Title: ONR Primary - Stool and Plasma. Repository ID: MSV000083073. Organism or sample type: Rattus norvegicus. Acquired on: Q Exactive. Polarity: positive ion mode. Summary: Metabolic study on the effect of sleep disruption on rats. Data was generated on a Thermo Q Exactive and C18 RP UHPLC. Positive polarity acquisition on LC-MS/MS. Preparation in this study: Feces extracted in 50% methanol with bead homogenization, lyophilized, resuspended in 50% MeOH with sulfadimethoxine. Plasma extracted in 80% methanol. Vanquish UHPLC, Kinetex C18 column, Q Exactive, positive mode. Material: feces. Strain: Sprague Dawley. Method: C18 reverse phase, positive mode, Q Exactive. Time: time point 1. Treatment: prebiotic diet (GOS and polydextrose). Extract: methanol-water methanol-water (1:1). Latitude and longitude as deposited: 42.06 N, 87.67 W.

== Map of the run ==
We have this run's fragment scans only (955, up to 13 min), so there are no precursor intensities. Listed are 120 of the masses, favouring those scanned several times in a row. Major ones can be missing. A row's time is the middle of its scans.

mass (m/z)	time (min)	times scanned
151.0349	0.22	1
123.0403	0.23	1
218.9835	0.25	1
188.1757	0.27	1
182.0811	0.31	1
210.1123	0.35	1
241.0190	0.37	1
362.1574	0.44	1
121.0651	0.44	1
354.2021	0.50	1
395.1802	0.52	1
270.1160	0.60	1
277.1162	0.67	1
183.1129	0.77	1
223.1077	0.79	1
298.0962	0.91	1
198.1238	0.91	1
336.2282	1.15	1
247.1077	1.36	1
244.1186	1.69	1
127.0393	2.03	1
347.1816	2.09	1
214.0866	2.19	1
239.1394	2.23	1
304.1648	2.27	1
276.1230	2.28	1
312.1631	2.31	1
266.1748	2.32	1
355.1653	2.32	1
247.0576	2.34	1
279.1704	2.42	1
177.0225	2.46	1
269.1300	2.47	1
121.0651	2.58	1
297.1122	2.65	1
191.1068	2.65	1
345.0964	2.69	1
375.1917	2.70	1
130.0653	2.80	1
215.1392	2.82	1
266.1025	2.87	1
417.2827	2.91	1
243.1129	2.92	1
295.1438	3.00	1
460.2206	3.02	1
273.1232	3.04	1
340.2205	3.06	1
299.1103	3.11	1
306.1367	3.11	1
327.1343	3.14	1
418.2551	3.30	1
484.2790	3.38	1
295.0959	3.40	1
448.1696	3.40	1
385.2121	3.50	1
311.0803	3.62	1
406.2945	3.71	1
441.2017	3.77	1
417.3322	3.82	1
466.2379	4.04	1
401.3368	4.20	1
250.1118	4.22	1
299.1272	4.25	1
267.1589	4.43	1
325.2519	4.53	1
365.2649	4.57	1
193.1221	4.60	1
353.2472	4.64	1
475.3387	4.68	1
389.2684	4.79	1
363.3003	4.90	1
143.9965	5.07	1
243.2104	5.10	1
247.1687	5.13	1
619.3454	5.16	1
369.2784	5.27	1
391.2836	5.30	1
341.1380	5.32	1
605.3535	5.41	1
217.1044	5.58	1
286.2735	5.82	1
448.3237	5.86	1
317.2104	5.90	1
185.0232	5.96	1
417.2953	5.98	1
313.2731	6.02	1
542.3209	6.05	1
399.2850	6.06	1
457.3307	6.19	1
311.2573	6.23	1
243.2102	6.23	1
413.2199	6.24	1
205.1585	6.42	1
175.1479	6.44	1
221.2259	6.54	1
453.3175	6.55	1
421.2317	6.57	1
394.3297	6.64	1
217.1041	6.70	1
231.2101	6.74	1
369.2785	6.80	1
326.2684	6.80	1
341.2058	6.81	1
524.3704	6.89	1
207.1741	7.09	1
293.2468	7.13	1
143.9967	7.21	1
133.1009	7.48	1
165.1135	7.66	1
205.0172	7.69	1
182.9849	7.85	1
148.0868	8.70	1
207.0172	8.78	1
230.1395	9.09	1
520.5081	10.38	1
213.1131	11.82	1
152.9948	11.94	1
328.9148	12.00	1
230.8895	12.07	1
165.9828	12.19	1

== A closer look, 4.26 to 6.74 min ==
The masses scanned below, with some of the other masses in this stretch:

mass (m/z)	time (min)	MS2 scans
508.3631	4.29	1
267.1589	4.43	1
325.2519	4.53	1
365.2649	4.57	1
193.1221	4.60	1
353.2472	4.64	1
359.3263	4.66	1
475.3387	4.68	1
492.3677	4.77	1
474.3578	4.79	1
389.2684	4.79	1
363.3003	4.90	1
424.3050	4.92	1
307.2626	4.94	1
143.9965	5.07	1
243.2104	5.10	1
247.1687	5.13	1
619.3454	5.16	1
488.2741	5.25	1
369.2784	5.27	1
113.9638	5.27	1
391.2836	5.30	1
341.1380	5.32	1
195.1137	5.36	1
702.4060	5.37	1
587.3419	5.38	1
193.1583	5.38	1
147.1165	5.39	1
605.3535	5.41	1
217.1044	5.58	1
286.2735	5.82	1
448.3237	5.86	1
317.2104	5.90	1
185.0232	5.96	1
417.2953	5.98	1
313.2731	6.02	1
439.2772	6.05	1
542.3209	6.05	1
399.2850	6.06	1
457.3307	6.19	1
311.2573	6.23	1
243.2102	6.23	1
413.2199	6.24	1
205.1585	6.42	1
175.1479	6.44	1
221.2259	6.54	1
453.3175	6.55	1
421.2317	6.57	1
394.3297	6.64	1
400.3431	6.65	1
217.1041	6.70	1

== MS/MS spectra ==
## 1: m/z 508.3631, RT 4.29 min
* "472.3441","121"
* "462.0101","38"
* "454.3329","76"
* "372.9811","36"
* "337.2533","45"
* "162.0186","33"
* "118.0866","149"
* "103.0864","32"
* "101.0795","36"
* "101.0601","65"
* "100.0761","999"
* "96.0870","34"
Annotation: Likely formula C29H49NO6 ([M+H]+, ion C29H50NO6+). (p = 0.95). Likely class: Steroids and steroid derivatives.
Assigned peaks: 100.0761 C5H10NO+ | 101.0601 C5H9O2+ | 118.0866 C5H12NO2+ | 454.3329 C29H44NO3+ loss of 3 H2O | 472.3441 C29H46NO4+ loss of 2 H2O

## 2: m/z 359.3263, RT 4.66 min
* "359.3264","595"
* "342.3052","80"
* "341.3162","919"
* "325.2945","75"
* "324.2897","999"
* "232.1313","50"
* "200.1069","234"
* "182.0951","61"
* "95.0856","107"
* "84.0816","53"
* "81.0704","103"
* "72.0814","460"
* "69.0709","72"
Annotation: Likely formula C20H42N2O3 ([M+H]+, ion C20H43N2O3+). (p = 0.85).
Assigned peaks: 69.0709 C5H9+ | 72.0814 C4H10N+ | 81.0704 C6H9+ | 84.0816 C5H10N+ | 95.0856 C7H11+ | 324.2897 C20H38NO2+ loss of H2O + NH3 | 341.3162 C20H41N2O2+ loss of H2O | 359.3264 C20H43N2O3+ (precursor)
Chance of each structure for C20H42N2O3 [M+H]+: NCCCCNC(=O)CCCCCCCCC(O)CCCCCCO (in silico), p=0.08 | NCCCCNC(=O)CCCCCCCC(O)CCCCCCCO (in silico), p=0.07 | not listed, p=0.85

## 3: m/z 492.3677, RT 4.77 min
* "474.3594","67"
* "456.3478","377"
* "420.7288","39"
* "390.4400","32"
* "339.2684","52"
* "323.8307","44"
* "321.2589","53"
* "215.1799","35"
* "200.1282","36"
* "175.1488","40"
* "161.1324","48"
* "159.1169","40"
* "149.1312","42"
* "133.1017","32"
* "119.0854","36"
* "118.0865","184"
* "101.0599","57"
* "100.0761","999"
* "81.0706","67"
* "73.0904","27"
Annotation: Likely Val-DCA, CC(C)C(NC(=O)CCC(C)C1CCC2C3CCC4CC(O)CCC4(C)C3CC(O)C12C)C(=O)O or a close isomer (C29H49NO5, [M+H]+). (p = 0.71).
Assigned peaks: 81.0706 C6H9+ | 100.0761 C5H10NO+ | 101.0599 C5H9O2+ | 118.0865 C5H12NO2+ | 161.1324 C12H17+ | 175.1488 C13H19+ | 456.3478 C29H46NO3+ loss of 2 H2O | 474.3594 C29H48NO4+ loss of H2O

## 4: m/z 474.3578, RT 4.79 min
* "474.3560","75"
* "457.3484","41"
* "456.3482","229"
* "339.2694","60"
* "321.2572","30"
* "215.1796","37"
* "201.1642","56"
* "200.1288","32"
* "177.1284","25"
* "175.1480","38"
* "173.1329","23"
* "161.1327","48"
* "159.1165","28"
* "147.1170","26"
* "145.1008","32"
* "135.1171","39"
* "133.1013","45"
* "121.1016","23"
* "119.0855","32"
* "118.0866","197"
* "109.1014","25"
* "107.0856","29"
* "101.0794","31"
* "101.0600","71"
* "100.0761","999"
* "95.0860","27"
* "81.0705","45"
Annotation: Appears at about the same time as scan 3, and together they fit one molecule, C29H49NO5, as [M+H]+ there and [M+H-H2O]+ here. That would make the ion C29H48NO4+.
Assigned peaks: 81.0705 C6H9+ | 100.0761 C5H10NO+ | 101.0600 C5H9O2+ | 118.0866 C5H12NO2+ | 133.1013 C10H13+ | 161.1327 C12H17+ | 201.1642 C15H21+ | 339.2694 C24H35O+ loss of C5H13NO3 | 456.3482 C29H46NO3+ loss of H2O | 474.3560 C29H48NO4+ (precursor)

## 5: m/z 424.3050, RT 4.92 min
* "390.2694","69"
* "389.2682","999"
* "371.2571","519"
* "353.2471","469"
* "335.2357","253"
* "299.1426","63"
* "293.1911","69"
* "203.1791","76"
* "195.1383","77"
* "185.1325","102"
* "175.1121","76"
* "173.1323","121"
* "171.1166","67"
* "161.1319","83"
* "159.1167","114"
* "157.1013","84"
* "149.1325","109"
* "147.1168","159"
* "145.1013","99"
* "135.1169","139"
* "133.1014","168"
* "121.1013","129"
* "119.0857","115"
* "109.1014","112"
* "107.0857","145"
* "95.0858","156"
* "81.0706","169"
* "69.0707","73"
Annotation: Composition C24H42NO5+; not identified further. (p = 1.00).
Assigned peaks: 69.0707 C5H9+ | 81.0706 C6H9+ | 95.0858 C7H11+ | 107.0857 C8H11+ | 109.1014 C8H13+ | 119.0857 C9H11+ | 121.1013 C9H13+ | 133.1014 C10H13+ | 135.1169 C10H15+ | 145.1013 C11H13+ | 147.1168 C11H15+ | 149.1325 C11H17+ | 157.1013 C12H13+ | 159.1167 C12H15+ | 161.1319 C12H17+ | 171.1166 C13H15+ | 173.1323 C13H17+ | 175.1121 C12H15O+ | 185.1325 C14H17+ | 195.1383 C12H19O2+ | 203.1791 C15H23+ | 293.1911 C21H25O+ | 353.2471 C24H33O2+ | 371.2571 C24H35O3+ loss of 2 H2O + NH3 | 389.2682 C24H37O4+ loss of H2O + NH3

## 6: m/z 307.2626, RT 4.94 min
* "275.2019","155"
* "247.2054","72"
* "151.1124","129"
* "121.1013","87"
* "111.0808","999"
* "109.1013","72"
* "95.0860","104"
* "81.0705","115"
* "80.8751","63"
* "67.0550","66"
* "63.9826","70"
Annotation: Likely formula C20H34O2 ([M+H]+, ion C20H35O2+). (p = 1.00).
Assigned peaks: 67.0550 C5H7+ | 81.0705 C6H9+ | 95.0860 C7H11+ | 109.1013 C8H13+ loss of C12H22O2 | 111.0808 C7H11O+ loss of C13H24O | 121.1013 C9H13+ loss of C11H22O2 | 151.1124 C10H15O+ loss of C10H20O | 247.2054 C17H27O+ loss of C3H8O

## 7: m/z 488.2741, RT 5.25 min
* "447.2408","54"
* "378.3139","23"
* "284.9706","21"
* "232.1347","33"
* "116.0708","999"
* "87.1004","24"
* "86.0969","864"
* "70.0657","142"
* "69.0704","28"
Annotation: Likely formula C26H37N3O6 ([M+H]+, ion C26H38N3O6+). (p = 0.81).
Assigned peaks: 70.0657 C4H8N+ | 86.0969 C5H12N+ | 116.0708 C5H10NO2+
Chance of each structure for C26H37N3O6 [M+H]+: CCC(C)C(NC(=O)C(=O)Cc1ccccc1)C(=O)NC(C(=O)N1CCCC1C(=O)O)C(C)CC (in silico), p=0.09 | CCC(C)C(NC(=O)C(CC(C)C)NC(=O)C(=O)Cc1ccccc1)C(=O)N1CCCC1C(=O)O (in silico), p=0.03 | not listed, p=0.88

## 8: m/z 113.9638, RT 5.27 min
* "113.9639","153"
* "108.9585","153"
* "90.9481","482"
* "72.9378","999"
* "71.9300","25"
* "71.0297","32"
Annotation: Probably not a sample metabolite as such: iron adduct ion, FeC2H4NO+. (p = 0.97)

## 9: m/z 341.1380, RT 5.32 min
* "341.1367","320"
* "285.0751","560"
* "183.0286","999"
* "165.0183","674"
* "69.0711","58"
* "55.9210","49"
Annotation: [M+H]+ of C20H20O5; best candidate, uncertain: 8-Prenylnaringenin, CC(C)=CCc1c(O)cc(O)c2c1OC(c1ccc(O)cc1)CC2=O. (p = 0.50).
Assigned peaks: 165.0183 C8H5O4+ loss of C12H16O | 183.0286 C8H7O5+ loss of C12H14 | 285.0751 C16H13O5+ loss of C4H8 | 341.1367 C20H21O5+ (precursor)
Chance of each structure for C20H20O5 [M+H]+: 8-Prenylnaringenin, CC(C)=CCc1c(O)cc(O)c2c1OC(c1ccc(O)cc1)CC2=O, p=0.50 | 6-Prenylnaringenin, CC(C)=CCc1c(O)cc2c(c1O)C(=O)CC(c1ccc(O)cc1)O2, p=0.21 | not listed, p=0.29

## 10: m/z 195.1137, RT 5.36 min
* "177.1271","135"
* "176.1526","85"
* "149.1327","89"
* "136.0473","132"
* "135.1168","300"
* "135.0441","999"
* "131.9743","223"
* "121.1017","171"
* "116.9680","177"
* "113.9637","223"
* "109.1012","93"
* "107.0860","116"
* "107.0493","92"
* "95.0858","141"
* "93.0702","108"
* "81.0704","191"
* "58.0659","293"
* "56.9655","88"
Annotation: Fragments with one fitting formula: 121.1017 C9H13+, 109.1012 C8H13+, 107.0860 C8H11+, 107.0493 C7H7O+, 95.0858 C7H11+, 93.0702 C7H9+, 81.0704 C6H9+, 58.0659 C3H8N+. No confident formula. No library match.

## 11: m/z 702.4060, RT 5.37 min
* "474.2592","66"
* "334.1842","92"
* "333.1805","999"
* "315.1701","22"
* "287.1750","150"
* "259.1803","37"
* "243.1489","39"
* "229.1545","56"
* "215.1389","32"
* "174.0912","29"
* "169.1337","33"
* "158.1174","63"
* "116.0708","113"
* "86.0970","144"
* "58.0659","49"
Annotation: Likely formula C36H55N5O9 ([M+H]+, ion C36H56N5O9+). This scan alone may not settle the call. (p = 0.71).
Assigned peaks: 58.0659 C3H8N+ | 86.0970 C5H12N+ | 116.0708 C5H10NO2+ | 158.1174 C8H16NO2+ | 229.1545 C11H21N2O3+ | 287.1750 C17H23N2O2+ | 333.1805 C18H25N2O4+ | 474.2592 C25H36N3O6+

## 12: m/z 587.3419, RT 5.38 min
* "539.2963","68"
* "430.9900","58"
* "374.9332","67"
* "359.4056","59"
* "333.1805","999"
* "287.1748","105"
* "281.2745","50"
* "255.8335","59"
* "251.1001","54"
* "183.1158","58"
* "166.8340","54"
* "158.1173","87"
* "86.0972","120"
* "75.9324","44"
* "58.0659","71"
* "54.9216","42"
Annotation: Fragments with one fitting formula: 86.0972 C5H12N+, 58.0659 C3H8N+. No confident formula. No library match.

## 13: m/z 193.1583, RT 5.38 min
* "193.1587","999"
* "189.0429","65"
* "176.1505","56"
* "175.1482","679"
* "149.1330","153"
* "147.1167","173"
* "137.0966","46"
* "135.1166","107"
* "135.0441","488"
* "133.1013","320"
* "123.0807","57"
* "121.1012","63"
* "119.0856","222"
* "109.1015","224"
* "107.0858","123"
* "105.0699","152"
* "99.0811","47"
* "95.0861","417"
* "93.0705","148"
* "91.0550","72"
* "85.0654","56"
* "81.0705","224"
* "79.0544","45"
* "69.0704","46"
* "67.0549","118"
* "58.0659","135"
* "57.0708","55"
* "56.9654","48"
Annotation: Likely formula C13H20O ([M+H]+, ion C13H21O+). (p = 0.81).
Assigned peaks: 57.0708 C4H9+ loss of C9H12O | 67.0549 C5H7+ loss of C8H14O | 69.0704 C5H9+ loss of C8H12O | 79.0544 C6H7+ loss of C7H14O | 81.0705 C6H9+ loss of C7H12O | 85.0654 C5H9O+ loss of C8H12 | 91.0550 C7H7+ loss of C6H14O | 93.0705 C7H9+ loss of C6H12O | 95.0861 C7H11+ loss of C6H10O | 99.0811 C6H11O+ loss of C7H10 | 105.0699 C8H9+ loss of C5H12O | 107.0858 C8H11+ loss of C5H10O | 109.1015 C8H13+ loss of C5H8O | 119.0856 C9H11+ loss of C4H10O | 121.1012 C9H13+ loss of C4H8O | 123.0807 C8H11O+ loss of C5H10 | 133.1013 C10H13+ loss of C3H8O | 135.1166 C10H15+ loss of C3H6O | 137.0966 C9H13O+ loss of C4H8 | 147.1167 C11H15+ loss of C2H6O | 149.1330 C11H17+ loss of C2H4O | 175.1482 C13H19+ loss of H2O | 193.1587 C13H21O+ (precursor)

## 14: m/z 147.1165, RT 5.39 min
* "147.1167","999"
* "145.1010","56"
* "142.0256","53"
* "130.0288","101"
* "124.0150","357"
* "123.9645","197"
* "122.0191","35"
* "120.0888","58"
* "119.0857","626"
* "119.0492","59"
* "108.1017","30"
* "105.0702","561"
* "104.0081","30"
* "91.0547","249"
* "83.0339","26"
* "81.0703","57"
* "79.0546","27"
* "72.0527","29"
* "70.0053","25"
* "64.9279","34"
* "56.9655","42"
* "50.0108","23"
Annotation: Ion formula probably C11H15+. This scan alone may not settle the call. (p = 0.87).
Assigned peaks: 79.0546 C6H7+ loss of C5H8 | 81.0703 C6H9+ loss of C5H6 | 91.0547 C7H7+ loss of C4H8 | 105.0702 C8H9+ loss of C3H6 | 119.0857 C9H11+ loss of C2H4 | 147.1167 C11H15+ (precursor)

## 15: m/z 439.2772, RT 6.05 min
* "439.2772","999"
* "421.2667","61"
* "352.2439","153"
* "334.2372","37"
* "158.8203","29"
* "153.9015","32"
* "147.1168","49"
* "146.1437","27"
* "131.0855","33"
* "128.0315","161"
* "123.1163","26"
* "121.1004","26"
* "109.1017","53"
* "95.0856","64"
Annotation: Likely formula C21H40N2O6 ([M+Na]+, ion C21H40N2NaO6+). (p = 0.93).
Assigned peaks: 95.0856 C7H11+ | 109.1017 C8H13+ | 121.1004 C9H13+ | 123.1163 C9H15+ | 128.0315 C3H7NNaO3+ | 131.0855 C10H11+ | 147.1168 C11H15+ | 421.2667 C21H38N2NaO5+ loss of H2O | 439.2772 C21H40N2NaO6+ (precursor)
Chance of each structure for C21H40N2O6 [M+Na]+: CCCCCCCCCCCCCC(O)CC(=O)NCC(=O)NC(CO)C(=O)O (in silico), p=0.09 | CC(C)CCCCCCCCCCC(O)CC(=O)NCC(=O)NC(CO)C(=O)O (in silico), p=0.07 | not listed, p=0.84

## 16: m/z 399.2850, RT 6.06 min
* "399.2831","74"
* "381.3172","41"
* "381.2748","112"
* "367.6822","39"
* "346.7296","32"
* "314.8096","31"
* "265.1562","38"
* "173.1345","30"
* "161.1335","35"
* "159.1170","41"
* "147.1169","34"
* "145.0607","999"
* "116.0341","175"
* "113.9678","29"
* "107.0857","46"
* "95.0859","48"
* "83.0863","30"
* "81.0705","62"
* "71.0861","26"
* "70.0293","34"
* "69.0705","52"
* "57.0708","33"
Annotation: Composition C21H39N2O5+; not identified further. (p = 0.92).
Assigned peaks: 69.0705 C5H9+ | 81.0705 C6H9+ | 95.0859 C7H11+ | 107.0857 C8H11+ | 116.0341 C4H6NO3+ | 145.0607 C5H9N2O3+ | 159.1170 C12H15+ | 381.2748 C21H37N2O4+ loss of H2O | 399.2831 C21H39N2O5+ (precursor)

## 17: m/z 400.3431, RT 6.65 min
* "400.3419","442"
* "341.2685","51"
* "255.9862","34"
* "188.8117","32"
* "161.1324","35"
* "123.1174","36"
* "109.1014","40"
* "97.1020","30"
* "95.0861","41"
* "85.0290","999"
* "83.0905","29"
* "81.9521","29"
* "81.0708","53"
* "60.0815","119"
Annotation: Level 3: CAR 16:0 | C23H45NO4 | [M+H]+.
Assigned peaks: 60.0815 C3H10N+ | 81.0708 C6H9+ | 85.0290 C4H5O2+ | 95.0861 C7H11+ | 341.2685 C20H37O4+ loss of C3H9N | 400.3419 C23H46NO4+ (precursor)

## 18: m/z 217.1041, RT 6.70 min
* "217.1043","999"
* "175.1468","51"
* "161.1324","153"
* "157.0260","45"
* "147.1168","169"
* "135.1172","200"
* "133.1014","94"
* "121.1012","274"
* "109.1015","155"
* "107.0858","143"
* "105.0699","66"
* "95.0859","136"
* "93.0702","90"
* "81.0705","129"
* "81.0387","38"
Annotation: Level 4: C14H17S+.
Assigned peaks: 81.0705 C6H9+ loss of C8H8S | 93.0702 C7H9+ loss of C7H8S | 95.0859 C7H11+ loss of C7H6S | 105.0699 C8H9+ loss of C6H8S | 107.0858 C8H11+ loss of C6H6S | 109.1015 C8H13+ loss of C6H4S | 121.1012 C9H13+ loss of C5H4S | 133.1014 C10H13+ loss of C4H4S | 135.1172 C10H15+ loss of C4H2S | 147.1168 C11H15+ loss of C3H2S | 217.1043 C14H17S+ (precursor)

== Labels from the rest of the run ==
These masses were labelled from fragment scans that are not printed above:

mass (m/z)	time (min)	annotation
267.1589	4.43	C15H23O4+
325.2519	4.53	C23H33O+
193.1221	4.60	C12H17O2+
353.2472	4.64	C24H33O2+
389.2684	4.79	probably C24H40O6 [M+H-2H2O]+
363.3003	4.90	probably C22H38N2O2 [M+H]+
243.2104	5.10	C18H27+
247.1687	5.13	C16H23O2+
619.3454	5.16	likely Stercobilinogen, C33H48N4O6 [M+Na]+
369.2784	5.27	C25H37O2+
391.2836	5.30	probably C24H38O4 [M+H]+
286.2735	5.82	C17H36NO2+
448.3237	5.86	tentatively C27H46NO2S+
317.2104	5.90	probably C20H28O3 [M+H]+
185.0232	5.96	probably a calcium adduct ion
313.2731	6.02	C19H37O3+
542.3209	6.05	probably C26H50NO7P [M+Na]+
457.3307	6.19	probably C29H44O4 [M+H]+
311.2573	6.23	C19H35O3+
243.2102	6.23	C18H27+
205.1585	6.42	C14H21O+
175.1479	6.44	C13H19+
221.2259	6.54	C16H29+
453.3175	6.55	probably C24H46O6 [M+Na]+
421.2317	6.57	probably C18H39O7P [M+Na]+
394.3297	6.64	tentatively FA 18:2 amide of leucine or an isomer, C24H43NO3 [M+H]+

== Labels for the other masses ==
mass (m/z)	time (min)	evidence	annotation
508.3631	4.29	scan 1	probably C29H49NO6 [M+H]+
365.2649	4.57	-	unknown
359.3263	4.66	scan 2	probably C20H42N2O3 [M+H]+
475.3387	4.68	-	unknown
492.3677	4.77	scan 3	likely Val-DCA or an isomer, C29H49NO5 [M+H]+
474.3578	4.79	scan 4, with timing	probably [M+H-H2O]+ of the molecule that gives 492.3677 (likely Val-DCA or an isomer)
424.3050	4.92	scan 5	C24H42NO5+
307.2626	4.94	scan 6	probably C20H34O2 [M+H]+
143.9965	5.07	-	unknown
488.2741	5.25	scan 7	probably C26H37N3O6 [M+H]+
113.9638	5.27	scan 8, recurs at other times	probably an iron adduct ion (perhaps background, or a peak's tail)
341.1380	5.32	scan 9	tentatively 8-Prenylnaringenin, C20H20O5 [M+H]+
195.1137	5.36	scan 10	unknown
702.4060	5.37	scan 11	probably C36H55N5O9 [M+H]+
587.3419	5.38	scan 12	unknown
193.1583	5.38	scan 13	probably C13H20O [M+H]+
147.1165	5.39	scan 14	tentatively C11H15+
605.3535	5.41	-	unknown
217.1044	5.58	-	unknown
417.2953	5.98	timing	probably [M+H]+ of the molecule that gives 439.2772 (C21H40N2O6)
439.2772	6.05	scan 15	probably C21H40N2O6 [M+Na]+
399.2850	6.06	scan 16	C21H39N2O5+
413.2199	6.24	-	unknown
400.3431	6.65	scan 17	CAR 16:0, C23H45NO4 [M+H]+
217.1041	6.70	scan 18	C14H17S+

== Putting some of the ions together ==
- At 4.77 min, 2 masses probably come from one molecule, likely Val-DCA or an isomer (C29H49NO5): 492.3677 [M+H]+ and 474.3578 [M+H-H2O]+.
- At 6.05 min, 2 masses probably come from one molecule, C21H40N2O6: 439.2772 [M+Na]+ and 417.2953 [M+H]+.